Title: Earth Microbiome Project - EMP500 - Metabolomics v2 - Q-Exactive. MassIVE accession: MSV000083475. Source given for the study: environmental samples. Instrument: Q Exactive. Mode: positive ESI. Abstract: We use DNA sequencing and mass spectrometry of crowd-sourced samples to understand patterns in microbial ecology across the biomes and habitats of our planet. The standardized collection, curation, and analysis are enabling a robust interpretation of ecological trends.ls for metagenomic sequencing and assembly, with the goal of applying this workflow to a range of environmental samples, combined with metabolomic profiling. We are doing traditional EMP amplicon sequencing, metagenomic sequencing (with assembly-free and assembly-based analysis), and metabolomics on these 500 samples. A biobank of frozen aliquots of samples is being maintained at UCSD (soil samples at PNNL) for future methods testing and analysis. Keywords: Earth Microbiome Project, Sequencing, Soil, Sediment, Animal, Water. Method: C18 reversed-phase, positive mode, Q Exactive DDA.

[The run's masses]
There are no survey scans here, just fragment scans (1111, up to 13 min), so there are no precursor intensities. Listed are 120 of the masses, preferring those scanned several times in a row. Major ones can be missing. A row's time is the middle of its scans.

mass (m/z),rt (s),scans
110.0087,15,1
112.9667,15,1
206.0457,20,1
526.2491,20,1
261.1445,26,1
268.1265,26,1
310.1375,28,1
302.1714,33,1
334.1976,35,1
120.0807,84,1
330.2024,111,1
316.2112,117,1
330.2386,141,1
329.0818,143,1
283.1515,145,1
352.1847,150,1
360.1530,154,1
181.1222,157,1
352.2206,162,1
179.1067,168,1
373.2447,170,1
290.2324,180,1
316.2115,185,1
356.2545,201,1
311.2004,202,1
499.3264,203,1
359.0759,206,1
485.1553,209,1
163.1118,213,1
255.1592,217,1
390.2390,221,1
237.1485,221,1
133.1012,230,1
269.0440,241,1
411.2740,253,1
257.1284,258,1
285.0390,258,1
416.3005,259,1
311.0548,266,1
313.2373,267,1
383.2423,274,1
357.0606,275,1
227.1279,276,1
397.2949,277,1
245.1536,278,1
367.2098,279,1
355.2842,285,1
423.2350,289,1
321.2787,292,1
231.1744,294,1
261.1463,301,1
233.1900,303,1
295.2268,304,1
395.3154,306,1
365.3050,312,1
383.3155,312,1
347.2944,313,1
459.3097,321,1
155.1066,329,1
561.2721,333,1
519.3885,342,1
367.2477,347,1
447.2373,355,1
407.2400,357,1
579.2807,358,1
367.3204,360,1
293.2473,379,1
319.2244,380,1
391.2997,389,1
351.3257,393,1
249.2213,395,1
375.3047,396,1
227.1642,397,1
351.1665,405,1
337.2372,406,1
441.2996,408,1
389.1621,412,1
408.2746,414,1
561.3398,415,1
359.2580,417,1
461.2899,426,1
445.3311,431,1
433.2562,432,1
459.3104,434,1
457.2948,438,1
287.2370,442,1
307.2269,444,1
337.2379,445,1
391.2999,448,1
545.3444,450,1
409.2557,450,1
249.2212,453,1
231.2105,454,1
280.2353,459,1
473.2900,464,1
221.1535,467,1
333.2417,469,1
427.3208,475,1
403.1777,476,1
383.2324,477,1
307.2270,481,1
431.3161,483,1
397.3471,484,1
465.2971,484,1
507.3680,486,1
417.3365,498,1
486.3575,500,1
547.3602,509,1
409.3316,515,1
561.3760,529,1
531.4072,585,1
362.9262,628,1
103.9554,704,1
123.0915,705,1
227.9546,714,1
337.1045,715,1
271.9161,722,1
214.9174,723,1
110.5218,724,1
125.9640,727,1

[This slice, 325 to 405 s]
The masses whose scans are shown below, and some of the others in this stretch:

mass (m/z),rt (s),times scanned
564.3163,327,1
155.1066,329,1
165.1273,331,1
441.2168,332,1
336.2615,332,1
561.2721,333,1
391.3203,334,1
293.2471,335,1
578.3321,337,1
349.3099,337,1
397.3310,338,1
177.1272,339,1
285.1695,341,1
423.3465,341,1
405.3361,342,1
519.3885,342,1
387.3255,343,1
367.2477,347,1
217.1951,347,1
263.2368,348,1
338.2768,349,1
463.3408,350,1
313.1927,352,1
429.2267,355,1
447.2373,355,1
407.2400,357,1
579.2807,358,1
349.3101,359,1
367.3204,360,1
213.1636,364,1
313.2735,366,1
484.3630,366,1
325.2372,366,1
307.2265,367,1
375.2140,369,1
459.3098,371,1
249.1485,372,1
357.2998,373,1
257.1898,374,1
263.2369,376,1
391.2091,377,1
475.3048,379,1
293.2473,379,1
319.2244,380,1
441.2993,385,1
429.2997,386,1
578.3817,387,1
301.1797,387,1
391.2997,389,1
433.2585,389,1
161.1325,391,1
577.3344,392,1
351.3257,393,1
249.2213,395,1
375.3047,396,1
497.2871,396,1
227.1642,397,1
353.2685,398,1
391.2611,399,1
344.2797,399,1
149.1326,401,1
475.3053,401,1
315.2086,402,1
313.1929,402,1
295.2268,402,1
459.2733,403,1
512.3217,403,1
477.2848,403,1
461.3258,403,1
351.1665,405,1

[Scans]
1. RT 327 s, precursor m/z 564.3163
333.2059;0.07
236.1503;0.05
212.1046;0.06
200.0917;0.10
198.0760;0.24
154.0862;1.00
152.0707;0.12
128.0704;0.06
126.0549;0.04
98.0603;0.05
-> Formula candidates: C30H46NO9+, score 0.85. Under C30H46NO9+: fragments: 333.2059 C20H29O4+, 200.0917 C9H14NO4+, 198.0760 C9H12NO4+, 154.0862 C8H12NO2+, 152.0707 C8H10NO2+. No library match.

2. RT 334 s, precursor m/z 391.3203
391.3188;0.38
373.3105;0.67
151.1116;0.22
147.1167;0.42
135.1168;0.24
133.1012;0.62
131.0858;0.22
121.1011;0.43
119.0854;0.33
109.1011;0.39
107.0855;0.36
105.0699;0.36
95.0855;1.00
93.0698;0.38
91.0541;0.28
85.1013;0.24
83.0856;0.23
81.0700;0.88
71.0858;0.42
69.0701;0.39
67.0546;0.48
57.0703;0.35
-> Ion formula C25H43O3+; adduct and structure open.
Assigned peaks: 57.0703 = C4H9+; 67.0546 = C5H7+; 69.0701 = C5H9+; 71.0858 = C5H11+; 81.0700 = C6H9+; 83.0856 = C6H11+; 85.1013 = C6H13+; 91.0541 = C7H7+; 93.0698 = C7H9+; 95.0855 = C7H11+; 105.0699 = C8H9+; 107.0855 = C8H11+; 109.1011 = C8H13+; 119.0854 = C9H11+; 151.1116 = C10H15O+; 373.3105 = C25H41O2+ (loss of H2O); 391.3188 = C25H43O3+ (precursor)

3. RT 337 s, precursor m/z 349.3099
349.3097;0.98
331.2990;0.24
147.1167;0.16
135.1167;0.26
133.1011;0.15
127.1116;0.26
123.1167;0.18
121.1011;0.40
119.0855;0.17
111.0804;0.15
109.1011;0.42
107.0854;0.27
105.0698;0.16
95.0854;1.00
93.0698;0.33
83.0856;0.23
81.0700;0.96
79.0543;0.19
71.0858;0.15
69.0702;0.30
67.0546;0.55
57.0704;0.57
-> Ion formula C23H41O2+; adduct and structure open.
Assigned peaks: 57.0704 = C4H9+; 67.0546 = C5H7+; 69.0702 = C5H9+; 71.0858 = C5H11+; 79.0543 = C6H7+; 81.0700 = C6H9+; 83.0856 = C6H11+; 93.0698 = C7H9+; 95.0854 = C7H11+; 105.0698 = C8H9+; 107.0854 = C8H11+; 109.1011 = C8H13+; 111.0804 = C7H11O+; 119.0855 = C9H11+; 123.1167 = C9H15+; 127.1116 = C8H15O+; 331.2990 = C23H39O+ (loss of H2O); 349.3097 = C23H41O2+ (precursor)

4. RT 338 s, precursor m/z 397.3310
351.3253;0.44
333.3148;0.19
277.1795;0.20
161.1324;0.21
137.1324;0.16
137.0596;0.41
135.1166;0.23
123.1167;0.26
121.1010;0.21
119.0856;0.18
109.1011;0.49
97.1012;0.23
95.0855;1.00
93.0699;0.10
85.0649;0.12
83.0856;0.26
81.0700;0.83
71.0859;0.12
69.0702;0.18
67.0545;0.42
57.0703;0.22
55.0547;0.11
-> Ion formula C24H45O4+; adduct and structure open.
Assigned peaks: 55.0547 = C4H7+; 57.0703 = C4H9+; 67.0545 = C5H7+; 69.0702 = C5H9+; 71.0859 = C5H11+; 81.0700 = C6H9+; 83.0856 = C6H11+; 85.0649 = C5H9O+; 93.0699 = C7H9+; 95.0855 = C7H11+; 97.1012 = C7H13+; 109.1011 = C8H13+; 119.0856 = C9H11+; 123.1167 = C9H15+; 137.0596 = C8H9O2+; 137.1324 = C10H17+; 161.1324 = C12H17+; 333.3148 = C23H41O+ (loss of CH2O2 + H2O); 351.3253 = C23H43O2+ (loss of CH2O2)

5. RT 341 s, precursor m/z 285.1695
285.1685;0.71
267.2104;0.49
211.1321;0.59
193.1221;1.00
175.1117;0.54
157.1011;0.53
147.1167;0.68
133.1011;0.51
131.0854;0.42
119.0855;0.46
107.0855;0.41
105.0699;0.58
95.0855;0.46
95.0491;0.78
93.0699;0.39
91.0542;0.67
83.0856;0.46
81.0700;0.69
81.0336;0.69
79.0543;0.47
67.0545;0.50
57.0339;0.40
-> Likely formula C15H24O5 ([M+H]+, ion C15H25O5+). Likely class: Fatty Acyls.
Assigned peaks: 57.0339 = C3H5O+; 67.0545 = C5H7+; 79.0543 = C6H7+; 81.0336 = C5H5O+; 81.0700 = C6H9+; 83.0856 = C6H11+; 91.0542 = C7H7+ (loss of C8H18O5); 93.0699 = C7H9+ (loss of C8H16O5); 95.0491 = C6H7O+ (loss of C9H18O4); 95.0855 = C7H11+ (loss of C8H14O5); 105.0699 = C8H9+ (loss of C7H16O5); 107.0855 = C8H11+ (loss of C7H14O5); 119.0855 = C9H11+ (loss of C6H14O5); 157.1011 = C12H13+; 175.1117 = C12H15O+; 193.1221 = C12H17O2+ (loss of C3H8O3); 211.1321 = C12H19O3+ (loss of C3H6O2); 285.1685 = C15H25O5+ (precursor)
Chance of each structure for C15H24O5 [M+H]+: O=C(CCCCCCCc1ccco1)OCC(O)CO (in silico) 11%; CCC=CCC1C(=O)CCC1CC(=O)OCC(O)CO 10%; none of these 79%

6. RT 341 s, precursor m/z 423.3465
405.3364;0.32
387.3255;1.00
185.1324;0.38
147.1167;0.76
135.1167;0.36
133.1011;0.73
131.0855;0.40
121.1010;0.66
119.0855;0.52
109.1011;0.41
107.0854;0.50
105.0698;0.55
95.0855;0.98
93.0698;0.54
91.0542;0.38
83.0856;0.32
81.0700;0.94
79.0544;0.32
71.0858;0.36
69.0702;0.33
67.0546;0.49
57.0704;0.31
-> Ion formula C26H47O4+; adduct and structure open.
Assigned peaks: 57.0704 = C4H9+; 67.0546 = C5H7+; 69.0702 = C5H9+; 71.0858 = C5H11+; 79.0544 = C6H7+; 81.0700 = C6H9+; 83.0856 = C6H11+; 91.0542 = C7H7+; 93.0698 = C7H9+; 95.0855 = C7H11+; 105.0698 = C8H9+; 107.0854 = C8H11+; 109.1011 = C8H13+; 119.0855 = C9H11+; 185.1324 = C14H17+; 387.3255 = C26H43O2+ (loss of 2 H2O); 405.3364 = C26H45O3+ (loss of H2O)

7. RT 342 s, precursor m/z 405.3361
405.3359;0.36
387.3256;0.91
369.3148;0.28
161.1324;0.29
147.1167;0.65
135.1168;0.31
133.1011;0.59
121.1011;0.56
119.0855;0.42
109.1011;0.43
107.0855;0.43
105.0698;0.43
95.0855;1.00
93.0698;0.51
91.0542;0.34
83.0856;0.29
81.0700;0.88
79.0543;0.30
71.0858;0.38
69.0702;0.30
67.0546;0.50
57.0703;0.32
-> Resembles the [M+H]+ spectrum of Methyl Deoxycholate (COC(=O)CCC(C)C1CCC2C3CCC4CC(O)CCC4(C)C3CC(O)C12C, m/z 407.3156); the precursor differs by +CH2 -O. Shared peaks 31, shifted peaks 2. That gives C26H44O3 ([M+H]+). Treat the relationship as a lead only.
Assigned peaks: 57.0703 = C4H9+; 67.0546 = C5H7+; 69.0702 = C5H9+; 71.0858 = C5H11+; 79.0543 = C6H7+; 81.0700 = C6H9+; 83.0856 = C6H11+; 91.0542 = C7H7+; 93.0698 = C7H9+; 95.0855 = C7H11+; 105.0698 = C8H9+; 107.0855 = C8H11+; 109.1011 = C8H13+; 119.0855 = C9H11+; 161.1324 = C12H17+; 405.3359 = C26H45O3+ (precursor)

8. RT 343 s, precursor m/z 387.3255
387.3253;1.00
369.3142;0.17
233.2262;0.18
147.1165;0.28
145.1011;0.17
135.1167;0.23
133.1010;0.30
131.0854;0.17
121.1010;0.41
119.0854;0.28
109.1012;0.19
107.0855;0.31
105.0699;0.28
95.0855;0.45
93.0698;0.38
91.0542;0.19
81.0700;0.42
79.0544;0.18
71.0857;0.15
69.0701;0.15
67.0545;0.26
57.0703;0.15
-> Comes out with scan 7, and together they fit one molecule, C26H44O3, as [M+H]+ there and [M+H-H2O]+ here. So this ion is probably C26H43O2+.
Assigned peaks: 57.0703 = C4H9+; 67.0545 = C5H7+; 69.0701 = C5H9+; 71.0857 = C5H11+; 79.0544 = C6H7+; 81.0700 = C6H9+; 91.0542 = C7H7+; 93.0698 = C7H9+; 95.0855 = C7H11+; 105.0699 = C8H9+; 107.0855 = C8H11+; 109.1012 = C8H13+; 119.0854 = C9H11+; 233.2262 = C17H29+ (loss of C9H14O2); 369.3142 = C26H41O+ (loss of H2O); 387.3253 = C26H43O2+ (precursor)

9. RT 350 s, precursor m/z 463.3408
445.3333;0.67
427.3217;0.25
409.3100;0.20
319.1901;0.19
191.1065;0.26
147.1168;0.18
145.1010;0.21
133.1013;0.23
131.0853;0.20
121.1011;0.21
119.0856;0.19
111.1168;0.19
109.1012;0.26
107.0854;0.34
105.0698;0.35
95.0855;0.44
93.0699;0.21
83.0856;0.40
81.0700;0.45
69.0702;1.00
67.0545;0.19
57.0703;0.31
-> Ion formula C28H47O5+; adduct and structure open. Likely class: Steroids and steroid derivatives.
Assigned peaks: 57.0703 = C4H9+; 67.0545 = C5H7+; 69.0702 = C5H9+; 81.0700 = C6H9+; 83.0856 = C6H11+; 93.0699 = C7H9+; 95.0855 = C7H11+; 105.0698 = C8H9+; 107.0854 = C8H11+; 109.1012 = C8H13+; 111.1168 = C8H15+; 119.0856 = C9H11+; 191.1065 = C12H15O2+; 319.1901 = C19H27O4+ (loss of C9H20O); 409.3100 = C28H41O2+ (loss of 3 H2O); 427.3217 = C28H43O3+ (loss of 2 H2O)

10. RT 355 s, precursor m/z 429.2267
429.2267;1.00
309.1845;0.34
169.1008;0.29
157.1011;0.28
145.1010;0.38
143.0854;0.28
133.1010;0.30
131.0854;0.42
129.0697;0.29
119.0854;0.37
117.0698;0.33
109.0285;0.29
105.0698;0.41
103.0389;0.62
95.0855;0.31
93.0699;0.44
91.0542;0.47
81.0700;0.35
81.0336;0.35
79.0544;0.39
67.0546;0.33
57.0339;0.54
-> Ion formula C25H33O6+; adduct and structure open.
Assigned peaks: 57.0339 = C3H5O+; 67.0546 = C5H7+; 79.0544 = C6H7+; 81.0336 = C5H5O+; 81.0700 = C6H9+; 91.0542 = C7H7+; 93.0699 = C7H9+; 95.0855 = C7H11+; 103.0389 = C4H7O3+; 105.0698 = C8H9+; 109.0285 = C6H5O2+; 117.0698 = C9H9+; 119.0854 = C9H11+; 129.0697 = C10H9+; 143.0854 = C11H11+; 157.1011 = C12H13+; 169.1008 = C13H13+; 309.1845 = C21H25O2+ (loss of C4H8O4); 429.2267 = C25H33O6+ (precursor)

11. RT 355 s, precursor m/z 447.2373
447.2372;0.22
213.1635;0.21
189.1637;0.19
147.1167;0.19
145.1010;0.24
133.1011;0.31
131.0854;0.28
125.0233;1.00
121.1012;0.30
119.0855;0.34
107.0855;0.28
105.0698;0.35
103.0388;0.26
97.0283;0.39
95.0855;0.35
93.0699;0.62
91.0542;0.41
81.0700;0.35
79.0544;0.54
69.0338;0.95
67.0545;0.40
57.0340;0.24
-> Ion formula C25H35O7+; adduct and structure open.
Assigned peaks: 57.0340 = C3H5O+; 67.0545 = C5H7+; 69.0338 = C4H5O+; 79.0544 = C6H7+; 81.0700 = C6H9+; 91.0542 = C7H7+; 93.0699 = C7H9+; 95.0855 = C7H11+; 97.0283 = C5H5O2+; 103.0388 = C4H7O3+; 105.0698 = C8H9+; 107.0855 = C8H11+; 119.0855 = C9H11+; 125.0233 = C6H5O3+; 189.1637 = C14H21+; 213.1635 = C16H21+; 447.2372 = C25H35O7+ (precursor)

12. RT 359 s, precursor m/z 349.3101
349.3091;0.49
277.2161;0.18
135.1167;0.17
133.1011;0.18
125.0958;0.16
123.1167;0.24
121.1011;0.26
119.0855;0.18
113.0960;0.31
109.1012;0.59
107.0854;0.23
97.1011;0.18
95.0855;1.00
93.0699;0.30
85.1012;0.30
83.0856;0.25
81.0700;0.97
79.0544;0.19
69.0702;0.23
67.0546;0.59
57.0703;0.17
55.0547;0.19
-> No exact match. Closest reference: FA 20:2;O ([M+H-H2O]+ 307.2632), shifted by +42.0470 (+C3H6). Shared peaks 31, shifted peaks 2. Ion formula C23H41O2+. Probably C3H6 more (longer chain); the site is not known. The scaffold is a hypothesis.
Assigned peaks: 55.0547 = C4H7+; 57.0703 = C4H9+; 67.0546 = C5H7+; 69.0702 = C5H9+; 79.0544 = C6H7+; 81.0700 = C6H9+; 83.0856 = C6H11+; 85.1012 = C6H13+; 93.0699 = C7H9+; 95.0855 = C7H11+; 97.1011 = C7H13+; 107.0854 = C8H11+; 109.1012 = C8H13+; 113.0960 = C7H13O+; 119.0855 = C9H11+; 123.1167 = C9H15+; 349.3091 = C23H41O2+ (precursor)

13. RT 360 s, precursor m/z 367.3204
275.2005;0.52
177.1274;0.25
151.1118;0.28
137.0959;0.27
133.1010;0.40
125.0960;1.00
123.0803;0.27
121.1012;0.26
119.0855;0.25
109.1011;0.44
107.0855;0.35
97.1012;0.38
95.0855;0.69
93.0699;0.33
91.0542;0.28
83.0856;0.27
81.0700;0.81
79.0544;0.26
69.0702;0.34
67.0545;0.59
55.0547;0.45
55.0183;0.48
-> Ion formula C23H43O3+; adduct and structure open.
Assigned peaks: 55.0183 = C3H3O+; 55.0547 = C4H7+; 67.0545 = C5H7+; 69.0702 = C5H9+; 79.0544 = C6H7+; 81.0700 = C6H9+; 83.0856 = C6H11+; 91.0542 = C7H7+; 93.0699 = C7H9+; 95.0855 = C7H11+; 97.1012 = C7H13+; 107.0855 = C8H11+; 109.1011 = C8H13+; 119.0855 = C9H11+; 123.0803 = C8H11O+; 125.0960 = C8H13O+; 137.0959 = C9H13O+; 151.1118 = C10H15O+; 177.1274 = C12H17O+

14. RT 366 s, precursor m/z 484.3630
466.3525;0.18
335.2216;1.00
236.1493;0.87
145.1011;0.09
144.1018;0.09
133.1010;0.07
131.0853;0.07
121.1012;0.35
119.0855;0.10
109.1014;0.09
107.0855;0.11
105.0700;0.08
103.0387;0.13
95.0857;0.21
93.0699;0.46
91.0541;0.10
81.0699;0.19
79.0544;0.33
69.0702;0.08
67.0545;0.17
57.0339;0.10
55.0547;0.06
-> Level 3: LDGTS 17:2 | C27H49NO6 | [M+H]+.
Assigned peaks: 55.0547 = C4H7+; 57.0339 = C3H5O+; 67.0545 = C5H7+; 69.0702 = C5H9+; 79.0544 = C6H7+; 81.0699 = C6H9+; 91.0541 = C7H7+; 93.0699 = C7H9+; 95.0857 = C7H11+; 103.0387 = C4H7O3+; 105.0700 = C8H9+; 107.0855 = C8H11+; 109.1014 = C8H13+; 119.0855 = C9H11+; 144.1018 = C7H14NO2+; 236.1493 = C10H22NO5+; 466.3525 = C27H48NO5+ (loss of H2O)

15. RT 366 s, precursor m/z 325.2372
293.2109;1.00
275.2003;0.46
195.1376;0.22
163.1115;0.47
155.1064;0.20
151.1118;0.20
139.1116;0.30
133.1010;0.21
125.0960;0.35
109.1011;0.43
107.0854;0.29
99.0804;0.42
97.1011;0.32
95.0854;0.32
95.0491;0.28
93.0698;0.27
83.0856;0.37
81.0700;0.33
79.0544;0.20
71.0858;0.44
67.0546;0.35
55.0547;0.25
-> A weak lead: FA 18:3;O2 methyl ester, C19H32O4, [M+H]+.
Assigned peaks: 55.0547 = C4H7+; 67.0546 = C5H7+; 71.0858 = C5H11+; 79.0544 = C6H7+; 81.0700 = C6H9+; 83.0856 = C6H11+; 93.0698 = C7H9+; 95.0491 = C6H7O+; 95.0854 = C7H11+; 97.1011 = C7H13+; 99.0804 = C6H11O+; 107.0854 = C8H11+; 109.1011 = C8H13+; 125.0960 = C8H13O+; 139.1116 = C9H15O+ (loss of C10H18O3); 151.1118 = C10H15O+ (loss of C9H18O3); 155.1064 = C9H15O2+ (loss of C10H18O2); 163.1115 = C11H15O+ (loss of C8H18O3); 195.1376 = C12H19O2+ (loss of C7H14O2); 275.2003 = C18H27O2+; 293.2109 = C18H29O3+ (loss of CH4O)

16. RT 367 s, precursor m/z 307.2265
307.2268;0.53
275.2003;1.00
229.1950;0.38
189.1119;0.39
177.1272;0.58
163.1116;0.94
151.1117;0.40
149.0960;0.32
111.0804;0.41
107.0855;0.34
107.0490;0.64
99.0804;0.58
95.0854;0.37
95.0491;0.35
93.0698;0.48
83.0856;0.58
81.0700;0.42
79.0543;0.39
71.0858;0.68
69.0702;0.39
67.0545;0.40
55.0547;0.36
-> Elutes with scan 15, and together they fit one molecule, C19H32O4, as [M+H]+ there and [M+H-H2O]+ here. The ion is then C19H31O3+.
Assigned peaks: 55.0547 = C4H7+; 67.0545 = C5H7+; 69.0702 = C5H9+; 71.0858 = C5H11+; 79.0543 = C6H7+; 81.0700 = C6H9+; 83.0856 = C6H11+; 93.0698 = C7H9+; 95.0491 = C6H7O+; 95.0854 = C7H11+; 99.0804 = C6H11O+; 107.0490 = C7H7O+; 107.0855 = C8H11+; 111.0804 = C7H11O+ (loss of C12H20O2); 149.0960 = C10H13O+ (loss of C9H18O2); 151.1117 = C10H15O+ (loss of C9H16O2); 163.1116 = C11H15O+ (loss of C8H16O2); 177.1272 = C12H17O+ (loss of C7H14O2); 307.2268 = C19H31O3+ (precursor)

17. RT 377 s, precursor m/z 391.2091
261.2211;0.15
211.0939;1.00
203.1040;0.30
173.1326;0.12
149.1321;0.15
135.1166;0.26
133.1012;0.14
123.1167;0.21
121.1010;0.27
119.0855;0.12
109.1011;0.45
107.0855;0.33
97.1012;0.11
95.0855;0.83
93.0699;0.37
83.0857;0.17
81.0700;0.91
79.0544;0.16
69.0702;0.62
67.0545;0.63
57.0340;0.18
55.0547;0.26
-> Likely formula C20H32O6 ([M+Na]+, ion C20H32NaO6+).
Assigned peaks: 55.0547 = C4H7+; 57.0340 = C3H5O+; 67.0545 = C5H7+; 69.0702 = C5H9+; 79.0544 = C6H7+; 81.0700 = C6H9+; 83.0857 = C6H11+; 93.0699 = C7H9+; 95.0855 = C7H11+; 97.1012 = C7H13+; 107.0855 = C8H11+; 109.1011 = C8H13+; 119.0855 = C9H11+; 123.1167 = C9H15+; 149.1321 = C11H17+; 173.1326 = C13H17+; 203.1040 = C11H16NaO2+ (loss of C9H16O4); 211.0939 = C9H16NaO4+ (loss of C11H16O2); 261.2211 = C18H29O+ (loss of C2H3NaO5)

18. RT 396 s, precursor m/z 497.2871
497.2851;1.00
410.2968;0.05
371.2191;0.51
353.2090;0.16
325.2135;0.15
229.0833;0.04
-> Likely formula C28H42O6 ([M+Na]+, ion C28H42NaO6+).
Assigned peaks: 229.0833 = C12H14NaO3+; 325.2135 = C20H30NaO2+ (loss of C8H12O4); 353.2090 = C21H30NaO3+ (loss of C7H12O3); 371.2191 = C21H32NaO4+ (loss of C7H10O2); 497.2851 = C28H42NaO6+ (precursor)

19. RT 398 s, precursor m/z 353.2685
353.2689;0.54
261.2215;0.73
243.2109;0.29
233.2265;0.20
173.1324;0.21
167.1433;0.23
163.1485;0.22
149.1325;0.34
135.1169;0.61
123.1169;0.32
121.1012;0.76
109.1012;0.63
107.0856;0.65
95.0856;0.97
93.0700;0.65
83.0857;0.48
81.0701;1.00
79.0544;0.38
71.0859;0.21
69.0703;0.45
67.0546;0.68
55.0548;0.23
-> A weak lead: MG 18:3, C21H36O4, [M+H]+.
Assigned peaks: 55.0548 = C4H7+; 67.0546 = C5H7+; 69.0703 = C5H9+; 71.0859 = C5H11+; 79.0544 = C6H7+; 81.0701 = C6H9+; 83.0857 = C6H11+; 93.0700 = C7H9+; 95.0856 = C7H11+; 107.0856 = C8H11+; 109.1012 = C8H13+; 123.1169 = C9H15+; 149.1325 = C11H17+; 163.1485 = C12H19+ (loss of C9H18O4); 167.1433 = C11H19O+ (loss of C10H18O3); 173.1324 = C13H17+; 233.2265 = C17H29+ (loss of C4H8O4); 243.2109 = C18H27+; 261.2215 = C18H29O+ (loss of C3H8O3); 353.2689 = C21H37O4+ (precursor)

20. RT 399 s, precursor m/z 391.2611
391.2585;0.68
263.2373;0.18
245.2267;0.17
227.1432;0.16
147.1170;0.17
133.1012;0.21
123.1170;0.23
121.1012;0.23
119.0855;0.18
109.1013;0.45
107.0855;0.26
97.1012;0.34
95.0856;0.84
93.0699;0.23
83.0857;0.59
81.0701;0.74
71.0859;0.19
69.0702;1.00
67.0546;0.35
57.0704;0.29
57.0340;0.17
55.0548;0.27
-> Best ion formula, uncertain: C22H40KO3+. Another ion of the same compound would help confirm this.
Assigned peaks: 55.0548 = C4H7+; 57.0340 = C3H5O+; 57.0704 = C4H9+; 67.0546 = C5H7+; 69.0702 = C5H9+; 71.0859 = C5H11+; 81.0701 = C6H9+; 83.0857 = C6H11+; 93.0699 = C7H9+; 95.0856 = C7H11+; 97.1012 = C7H13+; 107.0855 = C8H11+; 109.1013 = C8H13+; 119.0855 = C9H11+; 123.1170 = C9H15+; 245.2267 = C18H29+; 263.2373 = C18H31O+ (loss of C4H9KO2); 391.2585 = C22H40KO3+ (precursor)

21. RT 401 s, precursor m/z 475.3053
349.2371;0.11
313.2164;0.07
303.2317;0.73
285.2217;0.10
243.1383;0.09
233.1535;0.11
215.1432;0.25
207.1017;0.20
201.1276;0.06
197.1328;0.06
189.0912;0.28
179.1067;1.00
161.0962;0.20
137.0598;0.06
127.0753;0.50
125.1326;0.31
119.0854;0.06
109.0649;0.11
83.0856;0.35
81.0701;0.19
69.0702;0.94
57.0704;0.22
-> Ion formula C28H43O6+; adduct and structure open.
Assigned peaks: 57.0704 = C4H9+; 69.0702 = C5H9+; 81.0701 = C6H9+; 83.0856 = C6H11+; 109.0649 = C7H9O+; 119.0854 = C9H11+; 125.1326 = C9H17+; 127.0753 = C7H11O2+; 137.0598 = C8H9O2+; 161.0962 = C11H13O+; 179.1067 = C11H15O2+; 189.0912 = C12H13O2+; 197.1328 = C15H17+; 201.1276 = C14H17O+; 207.1017 = C12H15O3+; 215.1432 = C15H19O+; 233.1535 = C15H21O2+; 243.1383 = C16H19O2+; 285.2217 = C20H29O+ (loss of C8H14O5); 303.2317 = C20H31O2+ (loss of C8H12O4); 313.2164 = C21H29O2+ (loss of C7H14O4); 349.2371 = C21H33O4+ (loss of C7H10O2)

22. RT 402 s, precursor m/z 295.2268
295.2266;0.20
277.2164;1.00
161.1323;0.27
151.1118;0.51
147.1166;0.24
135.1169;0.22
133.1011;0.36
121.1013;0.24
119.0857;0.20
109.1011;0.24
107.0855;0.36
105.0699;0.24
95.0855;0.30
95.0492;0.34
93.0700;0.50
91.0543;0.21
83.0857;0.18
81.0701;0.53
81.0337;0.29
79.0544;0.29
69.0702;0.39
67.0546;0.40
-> Likely formula C18H30O3 ([M+H]+, ion C18H31O3+). Likely class: Fatty Acyls.
Assigned peaks: 67.0546 = C5H7+; 69.0702 = C5H9+; 79.0544 = C6H7+; 81.0337 = C5H5O+; 81.0701 = C6H9+; 83.0857 = C6H11+; 91.0543 = C7H7+; 93.0700 = C7H9+; 95.0492 = C6H7O+; 95.0855 = C7H11+; 105.0699 = C8H9+ (loss of C10H22O3); 107.0855 = C8H11+ (loss of C10H20O3); 109.1011 = C8H13+ (loss of C10H18O3); 119.0857 = C9H11+ (loss of C9H20O3); 151.1118 = C10H15O+ (loss of C8H16O2); 161.1323 = C12H17+ (loss of C6H14O3); 277.2164 = C18H29O2+ (loss of H2O); 295.2266 = C18H31O3+ (precursor)

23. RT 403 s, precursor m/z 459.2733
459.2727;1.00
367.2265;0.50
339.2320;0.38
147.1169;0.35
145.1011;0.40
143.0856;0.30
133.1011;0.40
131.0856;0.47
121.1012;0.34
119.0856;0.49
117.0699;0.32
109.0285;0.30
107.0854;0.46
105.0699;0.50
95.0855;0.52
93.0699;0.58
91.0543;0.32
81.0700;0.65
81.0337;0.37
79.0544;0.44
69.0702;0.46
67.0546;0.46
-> Ion formula C27H39O6+; adduct and structure open.
Assigned peaks: 67.0546 = C5H7+; 69.0702 = C5H9+; 79.0544 = C6H7+; 81.0337 = C5H5O+; 81.0700 = C6H9+; 91.0543 = C7H7+; 93.0699 = C7H9+; 95.0855 = C7H11+; 105.0699 = C8H9+; 107.0854 = C8H11+; 109.0285 = C6H5O2+; 117.0699 = C9H9+; 119.0856 = C9H11+; 143.0856 = C11H11+; 339.2320 = C23H31O2+ (loss of C4H8O4); 367.2265 = C24H31O3+ (loss of C3H8O3); 459.2727 = C27H39O6+ (precursor)

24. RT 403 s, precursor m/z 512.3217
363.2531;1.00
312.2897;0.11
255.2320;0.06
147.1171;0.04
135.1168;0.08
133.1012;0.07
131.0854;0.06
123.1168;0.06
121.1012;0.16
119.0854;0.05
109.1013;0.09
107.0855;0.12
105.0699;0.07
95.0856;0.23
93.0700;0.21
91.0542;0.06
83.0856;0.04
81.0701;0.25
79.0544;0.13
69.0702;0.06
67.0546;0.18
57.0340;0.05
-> Ion formula C27H46NO8+; adduct and structure open.
Assigned peaks: 57.0340 = C3H5O+; 67.0546 = C5H7+; 69.0702 = C5H9+; 79.0544 = C6H7+; 81.0701 = C6H9+; 83.0856 = C6H11+; 91.0542 = C7H7+; 93.0700 = C7H9+; 95.0856 = C7H11+; 105.0699 = C8H9+; 107.0855 = C8H11+; 109.1013 = C8H13+; 119.0854 = C9H11+; 123.1168 = C9H15+; 255.2320 = C16H31O2+; 312.2897 = C19H38NO2+; 363.2531 = C22H35O4+ (loss of C5H11NO4)

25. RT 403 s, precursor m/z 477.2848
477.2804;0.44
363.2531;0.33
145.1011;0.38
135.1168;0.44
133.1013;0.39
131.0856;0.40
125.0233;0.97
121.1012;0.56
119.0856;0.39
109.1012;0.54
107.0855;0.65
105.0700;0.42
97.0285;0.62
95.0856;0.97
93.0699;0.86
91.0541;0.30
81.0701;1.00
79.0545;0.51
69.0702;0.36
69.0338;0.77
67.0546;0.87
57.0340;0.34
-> Best ion formula, uncertain: C27H41O7+.
Assigned peaks: 57.0340 = C3H5O+; 67.0546 = C5H7+; 69.0338 = C4H5O+; 69.0702 = C5H9+; 79.0545 = C6H7+; 81.0701 = C6H9+; 91.0541 = C7H7+; 93.0699 = C7H9+; 95.0856 = C7H11+; 97.0285 = C5H5O2+; 105.0700 = C8H9+; 107.0855 = C8H11+; 109.1012 = C8H13+; 119.0856 = C9H11+; 125.0233 = C6H5O3+; 363.2531 = C22H35O4+ (loss of C5H6O3); 477.2804 = C27H41O7+ (precursor)
Chance of each structure: Butyrolactol B, CC(C)CCC=CC=CCCC=CC=CCC(C)C(O)C(O)C(O)C(O)C(O)C1OC(=O)C(O)C1O as [M+H-2H2O]+ 11%; CCC=CCC=CCC=CCCCCCCCC(=O)OC1=C(O)C(C2COC(C)(C)O2)OC1=O as [M+H]+ 7%; none of these 82%

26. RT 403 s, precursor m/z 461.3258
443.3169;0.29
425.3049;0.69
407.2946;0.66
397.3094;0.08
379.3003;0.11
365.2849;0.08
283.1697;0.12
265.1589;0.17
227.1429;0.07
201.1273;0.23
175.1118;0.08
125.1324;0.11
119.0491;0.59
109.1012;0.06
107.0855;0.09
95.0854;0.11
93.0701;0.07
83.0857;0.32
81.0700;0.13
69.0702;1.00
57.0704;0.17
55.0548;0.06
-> Ion formula C28H45O5+; adduct and structure open. Likely class: Steroids and steroid derivatives.
Assigned peaks: 55.0548 = C4H7+; 57.0704 = C4H9+; 69.0702 = C5H9+; 81.0700 = C6H9+; 83.0857 = C6H11+; 93.0701 = C7H9+; 95.0854 = C7H11+; 107.0855 = C8H11+; 109.1012 = C8H13+; 119.0491 = C8H7O+; 125.1324 = C9H17+; 175.1118 = C12H15O+; 201.1273 = C14H17O+; 227.1429 = C16H19O+; 379.3003 = C27H39O+; 397.3094 = C27H41O2+ (loss of CH2O2 + H2O); 407.2946 = C28H39O2+ (loss of 3 H2O); 425.3049 = C28H41O3+ (loss of 2 H2O)

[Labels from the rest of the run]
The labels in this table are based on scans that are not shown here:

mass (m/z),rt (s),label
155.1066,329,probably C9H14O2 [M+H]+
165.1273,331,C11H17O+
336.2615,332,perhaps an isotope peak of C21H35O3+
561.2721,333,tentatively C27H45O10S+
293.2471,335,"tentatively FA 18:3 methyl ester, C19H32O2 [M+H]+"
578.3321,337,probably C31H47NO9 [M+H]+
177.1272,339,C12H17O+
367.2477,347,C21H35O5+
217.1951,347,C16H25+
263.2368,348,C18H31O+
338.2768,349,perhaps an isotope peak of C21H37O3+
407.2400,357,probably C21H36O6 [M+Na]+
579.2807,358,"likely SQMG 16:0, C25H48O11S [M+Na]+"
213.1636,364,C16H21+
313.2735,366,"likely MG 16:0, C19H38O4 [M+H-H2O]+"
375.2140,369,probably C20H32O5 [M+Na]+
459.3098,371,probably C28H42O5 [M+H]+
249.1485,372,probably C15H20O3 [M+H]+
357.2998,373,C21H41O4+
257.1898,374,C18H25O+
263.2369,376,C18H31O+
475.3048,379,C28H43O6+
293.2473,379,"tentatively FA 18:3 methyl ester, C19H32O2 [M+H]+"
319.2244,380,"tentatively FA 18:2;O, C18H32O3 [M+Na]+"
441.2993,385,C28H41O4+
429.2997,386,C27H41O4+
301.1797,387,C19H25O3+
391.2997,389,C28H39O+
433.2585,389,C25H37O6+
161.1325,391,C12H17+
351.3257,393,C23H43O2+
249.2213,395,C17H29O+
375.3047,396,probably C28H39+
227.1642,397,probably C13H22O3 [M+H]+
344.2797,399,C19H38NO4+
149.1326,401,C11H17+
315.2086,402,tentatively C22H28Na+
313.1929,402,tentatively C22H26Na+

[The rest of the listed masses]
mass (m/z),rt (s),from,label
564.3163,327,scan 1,unknown
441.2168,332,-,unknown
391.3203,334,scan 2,C25H43O3+
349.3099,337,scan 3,C23H41O2+
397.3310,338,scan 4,C24H45O4+
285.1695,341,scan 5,probably C15H24O5 [M+H]+
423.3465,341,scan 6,C26H47O4+
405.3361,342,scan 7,probably C26H44O3 [M+H]+
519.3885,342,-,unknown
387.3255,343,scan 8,C26H43O2+
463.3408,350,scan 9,C28H47O5+
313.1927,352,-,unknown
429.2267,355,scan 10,C25H33O6+
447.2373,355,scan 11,C25H35O7+
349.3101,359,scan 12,C23H41O2+
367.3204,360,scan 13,C23H43O3+
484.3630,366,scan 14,"LDGTS 17:2, C27H49NO6 [M+H]+"
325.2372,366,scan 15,"tentatively FA 18:3;O2 methyl ester, C19H32O4 [M+H]+"
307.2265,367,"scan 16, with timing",probably [M+H-H2O]+ of the molecule that gives 325.2372 (tentatively FA 18:3;O2 methyl ester)
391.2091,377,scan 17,probably C20H32O6 [M+Na]+
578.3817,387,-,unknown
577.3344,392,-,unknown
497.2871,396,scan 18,probably C28H42O6 [M+Na]+
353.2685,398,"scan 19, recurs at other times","tentatively MG 18:3, C21H36O4 [M+H]+ (perhaps background, or a peak's tail)"
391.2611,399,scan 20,tentatively C22H40KO3+
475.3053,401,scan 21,C28H43O6+
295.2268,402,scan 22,probably C18H30O3 [M+H]+
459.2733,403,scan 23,C27H39O6+
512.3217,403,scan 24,C27H46NO8+
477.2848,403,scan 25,tentatively C27H41O7+
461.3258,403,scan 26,C28H45O5+
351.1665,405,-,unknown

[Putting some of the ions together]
- At 366 s, 2 masses probably come from one molecule, tentatively FA 18:3;O2 methyl ester (C19H32O4): 325.2372 [M+H]+ and 307.2265 [M+H-H2O]+.